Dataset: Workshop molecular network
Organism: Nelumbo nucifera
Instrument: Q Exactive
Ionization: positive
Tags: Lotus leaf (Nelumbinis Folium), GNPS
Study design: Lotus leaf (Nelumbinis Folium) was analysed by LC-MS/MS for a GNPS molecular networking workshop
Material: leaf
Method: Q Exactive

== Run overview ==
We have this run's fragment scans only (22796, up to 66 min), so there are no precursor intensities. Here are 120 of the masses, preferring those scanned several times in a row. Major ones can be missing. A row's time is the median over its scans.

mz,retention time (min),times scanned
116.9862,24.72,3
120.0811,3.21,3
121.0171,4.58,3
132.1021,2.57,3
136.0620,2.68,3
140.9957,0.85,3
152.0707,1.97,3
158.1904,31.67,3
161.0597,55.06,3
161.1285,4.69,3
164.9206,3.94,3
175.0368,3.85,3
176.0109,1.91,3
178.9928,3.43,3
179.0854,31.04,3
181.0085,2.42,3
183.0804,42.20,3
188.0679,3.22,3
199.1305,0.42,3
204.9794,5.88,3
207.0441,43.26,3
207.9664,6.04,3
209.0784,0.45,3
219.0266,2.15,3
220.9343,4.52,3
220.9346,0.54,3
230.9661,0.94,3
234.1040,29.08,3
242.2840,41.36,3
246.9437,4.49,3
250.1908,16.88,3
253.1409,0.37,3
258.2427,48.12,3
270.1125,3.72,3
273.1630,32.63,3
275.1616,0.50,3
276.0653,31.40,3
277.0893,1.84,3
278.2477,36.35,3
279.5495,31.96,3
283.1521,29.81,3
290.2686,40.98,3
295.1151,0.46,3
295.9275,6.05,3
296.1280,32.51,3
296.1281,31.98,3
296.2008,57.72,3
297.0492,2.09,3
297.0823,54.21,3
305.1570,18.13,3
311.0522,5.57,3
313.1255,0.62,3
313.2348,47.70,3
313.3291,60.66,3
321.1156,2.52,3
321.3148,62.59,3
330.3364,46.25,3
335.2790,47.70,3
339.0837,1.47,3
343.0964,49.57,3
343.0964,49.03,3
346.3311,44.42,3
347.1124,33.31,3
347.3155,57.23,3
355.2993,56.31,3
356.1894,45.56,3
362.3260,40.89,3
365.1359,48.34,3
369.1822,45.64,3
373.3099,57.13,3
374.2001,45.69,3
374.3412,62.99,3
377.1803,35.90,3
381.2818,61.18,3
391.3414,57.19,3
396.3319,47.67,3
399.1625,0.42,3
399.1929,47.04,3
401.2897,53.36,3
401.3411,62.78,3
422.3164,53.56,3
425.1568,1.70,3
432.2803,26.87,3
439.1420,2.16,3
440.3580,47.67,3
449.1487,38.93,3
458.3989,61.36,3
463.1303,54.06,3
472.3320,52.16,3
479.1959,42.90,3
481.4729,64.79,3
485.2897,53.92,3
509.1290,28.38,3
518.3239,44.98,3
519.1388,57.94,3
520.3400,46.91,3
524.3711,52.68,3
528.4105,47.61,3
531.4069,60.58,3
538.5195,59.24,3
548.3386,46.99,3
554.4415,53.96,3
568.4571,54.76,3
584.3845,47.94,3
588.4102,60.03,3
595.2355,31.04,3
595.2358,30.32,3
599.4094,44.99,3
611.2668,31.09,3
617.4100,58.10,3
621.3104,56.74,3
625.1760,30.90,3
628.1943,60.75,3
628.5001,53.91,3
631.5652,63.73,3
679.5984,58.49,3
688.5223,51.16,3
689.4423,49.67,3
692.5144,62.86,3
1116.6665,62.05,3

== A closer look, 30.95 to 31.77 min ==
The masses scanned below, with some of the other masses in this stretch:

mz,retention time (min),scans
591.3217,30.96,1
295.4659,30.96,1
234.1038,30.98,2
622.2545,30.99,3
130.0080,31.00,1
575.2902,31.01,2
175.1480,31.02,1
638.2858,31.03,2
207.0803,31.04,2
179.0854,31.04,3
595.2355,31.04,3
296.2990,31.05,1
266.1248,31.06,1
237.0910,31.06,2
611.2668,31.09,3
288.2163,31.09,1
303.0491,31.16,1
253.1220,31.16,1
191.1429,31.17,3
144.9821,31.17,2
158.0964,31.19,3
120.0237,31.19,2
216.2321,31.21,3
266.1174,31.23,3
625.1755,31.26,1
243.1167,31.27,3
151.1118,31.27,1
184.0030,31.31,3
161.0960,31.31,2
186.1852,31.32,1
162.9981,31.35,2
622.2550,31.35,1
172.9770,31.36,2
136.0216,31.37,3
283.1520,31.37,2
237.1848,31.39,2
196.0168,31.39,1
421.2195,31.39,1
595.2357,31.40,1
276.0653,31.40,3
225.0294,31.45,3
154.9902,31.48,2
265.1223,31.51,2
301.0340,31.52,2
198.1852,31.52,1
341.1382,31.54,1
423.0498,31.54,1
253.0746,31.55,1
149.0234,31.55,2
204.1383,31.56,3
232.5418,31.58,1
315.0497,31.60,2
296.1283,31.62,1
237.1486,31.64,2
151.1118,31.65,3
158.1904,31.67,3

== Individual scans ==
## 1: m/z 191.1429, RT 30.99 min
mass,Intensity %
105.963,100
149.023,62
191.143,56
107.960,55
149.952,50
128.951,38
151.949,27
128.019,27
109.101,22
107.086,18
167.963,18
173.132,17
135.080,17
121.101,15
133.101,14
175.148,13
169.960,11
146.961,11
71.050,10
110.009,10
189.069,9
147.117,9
Ion formula probably C13H19O+.

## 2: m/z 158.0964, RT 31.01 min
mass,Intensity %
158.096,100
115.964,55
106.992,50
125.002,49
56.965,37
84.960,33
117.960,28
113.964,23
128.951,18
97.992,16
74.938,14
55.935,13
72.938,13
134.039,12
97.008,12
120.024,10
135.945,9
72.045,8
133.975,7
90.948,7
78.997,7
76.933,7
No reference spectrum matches. No confident formula.

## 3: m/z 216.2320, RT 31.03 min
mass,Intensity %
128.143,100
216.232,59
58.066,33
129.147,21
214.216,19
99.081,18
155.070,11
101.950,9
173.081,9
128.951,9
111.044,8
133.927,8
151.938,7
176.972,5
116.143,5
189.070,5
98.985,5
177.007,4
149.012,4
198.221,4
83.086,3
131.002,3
Likely formula C13H29NO ([M+H]+, ion C13H30NO+).
Fragment ions:
58.066 = C3H8N+
99.081 = C6H11O+
116.143 = C7H18N+
128.143 = C8H18N+
216.232 = C13H30NO+ precursor

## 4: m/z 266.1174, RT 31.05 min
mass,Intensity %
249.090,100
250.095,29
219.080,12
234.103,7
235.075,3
The ion is C17H16NO2+. Likely class: Aporphines.
Fragment ions:
219.080 = C16H11O+
249.090 = C17H13O2+

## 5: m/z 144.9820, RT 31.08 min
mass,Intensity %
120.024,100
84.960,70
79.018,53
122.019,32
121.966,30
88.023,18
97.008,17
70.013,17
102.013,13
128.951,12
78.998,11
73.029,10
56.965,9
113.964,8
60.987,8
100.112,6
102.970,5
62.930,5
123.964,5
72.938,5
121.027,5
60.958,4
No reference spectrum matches. No confident formula. Precursor loses C2H4O2 to 84.960.

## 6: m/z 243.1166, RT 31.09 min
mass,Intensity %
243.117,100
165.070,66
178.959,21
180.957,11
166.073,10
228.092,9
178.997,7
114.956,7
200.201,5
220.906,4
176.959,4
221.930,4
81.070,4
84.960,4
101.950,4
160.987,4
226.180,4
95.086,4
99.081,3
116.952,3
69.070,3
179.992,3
Ion formula probably C19H15+.
Fragment ions:
165.070 = C13H9+
243.117 = C19H15+ precursor

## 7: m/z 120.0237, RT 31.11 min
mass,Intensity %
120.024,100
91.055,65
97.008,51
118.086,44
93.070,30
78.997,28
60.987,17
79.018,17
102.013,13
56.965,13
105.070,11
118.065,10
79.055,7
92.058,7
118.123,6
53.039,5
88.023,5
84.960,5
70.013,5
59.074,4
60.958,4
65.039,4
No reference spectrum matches. No confident formula. Precursor loses H2O to 102.013.

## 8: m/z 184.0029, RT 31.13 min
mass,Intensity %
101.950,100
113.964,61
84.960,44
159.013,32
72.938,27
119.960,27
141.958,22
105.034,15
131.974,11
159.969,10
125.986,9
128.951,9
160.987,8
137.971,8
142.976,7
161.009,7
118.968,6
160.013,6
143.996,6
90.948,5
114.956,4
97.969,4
Likely inorganic or metal-containing ion.

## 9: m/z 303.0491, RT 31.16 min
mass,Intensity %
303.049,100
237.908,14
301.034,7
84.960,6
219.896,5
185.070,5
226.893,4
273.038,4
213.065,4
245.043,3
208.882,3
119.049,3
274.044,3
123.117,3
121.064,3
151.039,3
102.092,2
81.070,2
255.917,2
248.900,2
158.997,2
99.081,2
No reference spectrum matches. No confident formula. Precursor loses CH2O to 273.038. Fragments with one fitting formula: 121.064 C8H9O+, 102.092 C5H12NO+, 99.081 C6H11O+, 81.070 C6H9+.

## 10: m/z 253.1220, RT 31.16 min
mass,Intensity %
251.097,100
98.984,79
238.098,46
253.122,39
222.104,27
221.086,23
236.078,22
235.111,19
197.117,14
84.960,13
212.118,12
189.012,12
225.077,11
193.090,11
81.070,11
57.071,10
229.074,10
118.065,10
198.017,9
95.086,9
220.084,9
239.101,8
Ion formula probably C17H17O2+. Much of the strong signal is not assigned to this ion.

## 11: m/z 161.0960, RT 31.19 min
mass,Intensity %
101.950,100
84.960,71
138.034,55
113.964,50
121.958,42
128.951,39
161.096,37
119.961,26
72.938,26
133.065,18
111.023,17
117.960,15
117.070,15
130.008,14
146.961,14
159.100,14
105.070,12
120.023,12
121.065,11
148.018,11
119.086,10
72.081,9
Ion formula probably C11H13O+. This spectrum alone may not be enough to confirm it. Much of the strong signal is not assigned to this ion.

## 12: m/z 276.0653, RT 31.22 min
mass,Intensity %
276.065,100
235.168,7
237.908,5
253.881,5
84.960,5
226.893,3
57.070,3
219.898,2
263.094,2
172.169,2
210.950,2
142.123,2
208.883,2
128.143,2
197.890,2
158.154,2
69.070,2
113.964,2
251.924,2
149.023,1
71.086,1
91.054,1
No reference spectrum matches. No confident formula. Fragments with one fitting formula: 91.054 C7H7+, 71.086 C5H11+, 69.070 C5H9+, 57.070 C4H9+. Commonly read as 91.054 (benzyl or tropylium), though other structures fit.

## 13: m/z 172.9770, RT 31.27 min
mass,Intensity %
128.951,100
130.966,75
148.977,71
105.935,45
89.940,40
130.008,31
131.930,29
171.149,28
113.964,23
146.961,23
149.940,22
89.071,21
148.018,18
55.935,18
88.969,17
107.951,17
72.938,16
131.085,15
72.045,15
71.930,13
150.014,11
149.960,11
Likely inorganic or metal-containing ion.

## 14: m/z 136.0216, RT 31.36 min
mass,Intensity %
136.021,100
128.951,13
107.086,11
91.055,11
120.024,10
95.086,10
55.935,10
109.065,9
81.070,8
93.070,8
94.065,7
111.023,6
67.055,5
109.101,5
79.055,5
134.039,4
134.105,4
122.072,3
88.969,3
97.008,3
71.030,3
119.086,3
Ion formula probably C7H6NS+. This spectrum alone may not be enough to confirm it.

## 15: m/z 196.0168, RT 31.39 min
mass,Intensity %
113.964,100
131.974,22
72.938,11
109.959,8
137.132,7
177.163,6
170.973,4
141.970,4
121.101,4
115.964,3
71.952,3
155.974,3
Likely inorganic or metal-containing ion.

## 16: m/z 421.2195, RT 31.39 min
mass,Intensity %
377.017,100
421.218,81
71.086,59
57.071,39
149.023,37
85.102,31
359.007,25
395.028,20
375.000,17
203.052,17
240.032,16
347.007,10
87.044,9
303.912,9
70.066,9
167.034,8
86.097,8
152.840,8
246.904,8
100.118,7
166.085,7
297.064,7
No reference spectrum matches. No confident formula. Fragments with one fitting formula: 149.023 C8H5O3+, 87.044 C4H7O2+, 86.097 C5H12N+, 85.102 C6H13+, 70.066 C4H8N+. Commonly read as 149.023 (phthalate), though other structures fit.

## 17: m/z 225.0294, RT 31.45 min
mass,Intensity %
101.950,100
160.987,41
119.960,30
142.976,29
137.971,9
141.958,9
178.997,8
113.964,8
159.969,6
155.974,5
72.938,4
Likely inorganic or metal-containing ion.

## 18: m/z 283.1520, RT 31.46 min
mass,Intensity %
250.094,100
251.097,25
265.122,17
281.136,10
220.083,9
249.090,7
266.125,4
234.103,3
Probably not a sample metabolite as such: calcium adduct ion, CaC13H27N2S+.

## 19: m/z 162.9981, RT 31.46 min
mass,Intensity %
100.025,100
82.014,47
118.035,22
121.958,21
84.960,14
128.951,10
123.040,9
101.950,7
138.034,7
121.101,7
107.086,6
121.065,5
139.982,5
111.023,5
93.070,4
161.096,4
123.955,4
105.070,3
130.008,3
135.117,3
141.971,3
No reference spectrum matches. No confident formula.

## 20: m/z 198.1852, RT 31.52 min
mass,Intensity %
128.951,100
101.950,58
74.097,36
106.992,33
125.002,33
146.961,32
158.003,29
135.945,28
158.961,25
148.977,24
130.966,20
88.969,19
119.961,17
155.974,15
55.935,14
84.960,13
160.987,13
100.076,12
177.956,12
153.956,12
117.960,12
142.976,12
Likely formula C12H23NO ([M+H]+, ion C12H24NO+). Much of the strong signal is not assigned to this ion.

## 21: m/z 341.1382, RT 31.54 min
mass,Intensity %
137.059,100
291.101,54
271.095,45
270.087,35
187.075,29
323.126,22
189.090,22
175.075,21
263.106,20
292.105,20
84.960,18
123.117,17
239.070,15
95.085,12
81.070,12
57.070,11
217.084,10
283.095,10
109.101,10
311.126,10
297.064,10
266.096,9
The ion is C20H21O5+.
Fragment ions:
57.070 = C4H9+
81.070 = C6H9+
95.085 = C7H11+
109.101 = C8H13+
123.117 = C9H15+
137.059 = C8H9O2+
175.075 = C11H11O2+
187.075 = C12H11O2+
189.090 = C12H13O2+
239.070 = C15H11O3+
263.106 = C18H15O2+

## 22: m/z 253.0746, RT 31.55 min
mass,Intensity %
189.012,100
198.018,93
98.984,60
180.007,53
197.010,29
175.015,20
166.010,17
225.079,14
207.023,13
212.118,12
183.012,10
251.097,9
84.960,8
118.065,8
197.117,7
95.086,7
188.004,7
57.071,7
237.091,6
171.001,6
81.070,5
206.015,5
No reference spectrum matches. No confident formula. Precursor loses CO to 225.079. Fragments with one fitting formula: 118.065 C8H8N+, 95.086 C7H11+, 81.070 C6H9+.

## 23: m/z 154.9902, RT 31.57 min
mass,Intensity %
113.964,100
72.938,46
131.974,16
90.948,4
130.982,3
Likely inorganic or metal-containing ion.

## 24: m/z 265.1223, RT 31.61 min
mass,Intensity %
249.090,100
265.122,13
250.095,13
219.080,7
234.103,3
The ion is C18H17O2+. May be an in-source fragment.
Fragment ions:
219.080 = C16H11O+
249.090 = C17H13O2+
265.122 = C18H17O2+ precursor

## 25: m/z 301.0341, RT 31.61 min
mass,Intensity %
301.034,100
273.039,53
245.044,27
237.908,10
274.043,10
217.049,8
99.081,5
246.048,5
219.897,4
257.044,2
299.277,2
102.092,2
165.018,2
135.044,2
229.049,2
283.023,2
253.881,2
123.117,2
The ion is C15H9O7+.
Chance of each structure for C15H8O7 [M+H]+:
0.14 O=C1C=CC(c2oc3cc(O)cc(O)c3c(=O)c2O)=CC1=O
0.04 Demethylwedelolactone, O=c1oc2cc(O)cc(O)c2c2oc3cc(O)c(O)cc3c12
0.82 something else
Fragment ions:
217.049 = C12H9O4+
245.044 = C13H9O5+
273.039 = C14H9O6+
301.034 = C15H9O7+ precursor

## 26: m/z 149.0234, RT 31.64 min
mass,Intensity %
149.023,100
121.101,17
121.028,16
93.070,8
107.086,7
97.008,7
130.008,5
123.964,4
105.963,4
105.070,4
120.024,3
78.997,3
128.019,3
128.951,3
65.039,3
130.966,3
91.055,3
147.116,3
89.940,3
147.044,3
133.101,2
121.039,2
Ion formula probably C8H5O3+.

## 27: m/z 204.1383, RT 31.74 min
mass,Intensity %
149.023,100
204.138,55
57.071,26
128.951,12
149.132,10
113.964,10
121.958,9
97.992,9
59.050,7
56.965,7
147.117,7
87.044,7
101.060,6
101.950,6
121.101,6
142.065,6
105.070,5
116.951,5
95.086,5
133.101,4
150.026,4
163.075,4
Ion formula probably C13H18NO+. This spectrum alone may not be enough to confirm it. Much of the strong signal is not assigned to this ion.

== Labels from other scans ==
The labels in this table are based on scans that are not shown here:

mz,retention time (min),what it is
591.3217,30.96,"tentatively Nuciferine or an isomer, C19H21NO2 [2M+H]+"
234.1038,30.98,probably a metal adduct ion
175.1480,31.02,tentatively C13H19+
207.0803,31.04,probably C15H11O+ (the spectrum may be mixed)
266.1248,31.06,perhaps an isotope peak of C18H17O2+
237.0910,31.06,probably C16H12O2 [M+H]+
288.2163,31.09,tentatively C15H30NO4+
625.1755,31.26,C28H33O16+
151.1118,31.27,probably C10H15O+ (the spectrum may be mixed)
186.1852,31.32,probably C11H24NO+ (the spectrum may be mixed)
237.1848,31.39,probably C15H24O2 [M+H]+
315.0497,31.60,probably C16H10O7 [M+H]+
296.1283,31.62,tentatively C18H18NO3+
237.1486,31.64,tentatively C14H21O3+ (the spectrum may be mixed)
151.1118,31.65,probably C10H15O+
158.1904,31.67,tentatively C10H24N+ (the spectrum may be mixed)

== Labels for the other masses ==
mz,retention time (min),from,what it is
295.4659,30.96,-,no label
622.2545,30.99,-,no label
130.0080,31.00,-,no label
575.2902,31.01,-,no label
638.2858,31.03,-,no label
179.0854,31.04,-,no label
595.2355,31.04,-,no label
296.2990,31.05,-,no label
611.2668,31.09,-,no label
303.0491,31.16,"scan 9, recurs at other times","no label (perhaps background, or a peak's tail)"
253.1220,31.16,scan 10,tentatively C17H17O2+ (the spectrum may be mixed)
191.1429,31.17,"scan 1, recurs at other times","tentatively C13H19O+ (perhaps background, or a peak's tail)"
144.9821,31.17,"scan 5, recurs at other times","no label (perhaps background, or a peak's tail)"
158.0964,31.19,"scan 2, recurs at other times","no label (perhaps background, or a peak's tail)"
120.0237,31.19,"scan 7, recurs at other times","no label (perhaps background, or a peak's tail)"
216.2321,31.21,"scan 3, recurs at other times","probably C13H29NO [M+H]+ (perhaps background, or a peak's tail)"
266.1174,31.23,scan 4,C17H16NO2+
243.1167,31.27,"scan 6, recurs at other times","tentatively C19H15+ (perhaps background, or a peak's tail)"
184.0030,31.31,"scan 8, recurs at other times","probably an inorganic or metal-containing ion (perhaps background, or a peak's tail)"
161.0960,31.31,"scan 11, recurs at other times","tentatively C11H13O+ (the spectrum may be mixed) (perhaps background, or a peak's tail)"
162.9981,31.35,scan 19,no label
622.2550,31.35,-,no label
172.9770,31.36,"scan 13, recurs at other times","probably an inorganic or metal-containing ion (perhaps background, or a peak's tail)"
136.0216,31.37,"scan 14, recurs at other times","tentatively C7H6NS+ (perhaps background, or a peak's tail)"
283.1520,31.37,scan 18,probably a calcium adduct ion
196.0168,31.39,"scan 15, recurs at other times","probably an inorganic or metal-containing ion (perhaps background, or a peak's tail)"
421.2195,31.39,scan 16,no label
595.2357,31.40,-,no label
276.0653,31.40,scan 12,no label
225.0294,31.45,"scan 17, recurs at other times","probably an inorganic or metal-containing ion (perhaps background, or a peak's tail)"
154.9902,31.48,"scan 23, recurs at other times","probably an inorganic or metal-containing ion (perhaps background, or a peak's tail)"
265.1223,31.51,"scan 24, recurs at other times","C18H17O2+ (perhaps background, or a peak's tail)"
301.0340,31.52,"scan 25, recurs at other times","C15H9O7+ (perhaps background, or a peak's tail)"
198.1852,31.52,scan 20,probably C12H23NO [M+H]+ (the spectrum may be mixed)
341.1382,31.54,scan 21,C20H21O5+
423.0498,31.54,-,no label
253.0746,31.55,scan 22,no label
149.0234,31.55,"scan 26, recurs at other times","tentatively C8H5O3+ (perhaps background, or a peak's tail)"
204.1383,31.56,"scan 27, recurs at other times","tentatively C13H18NO+ (the spectrum may be mixed) (perhaps background, or a peak's tail)"
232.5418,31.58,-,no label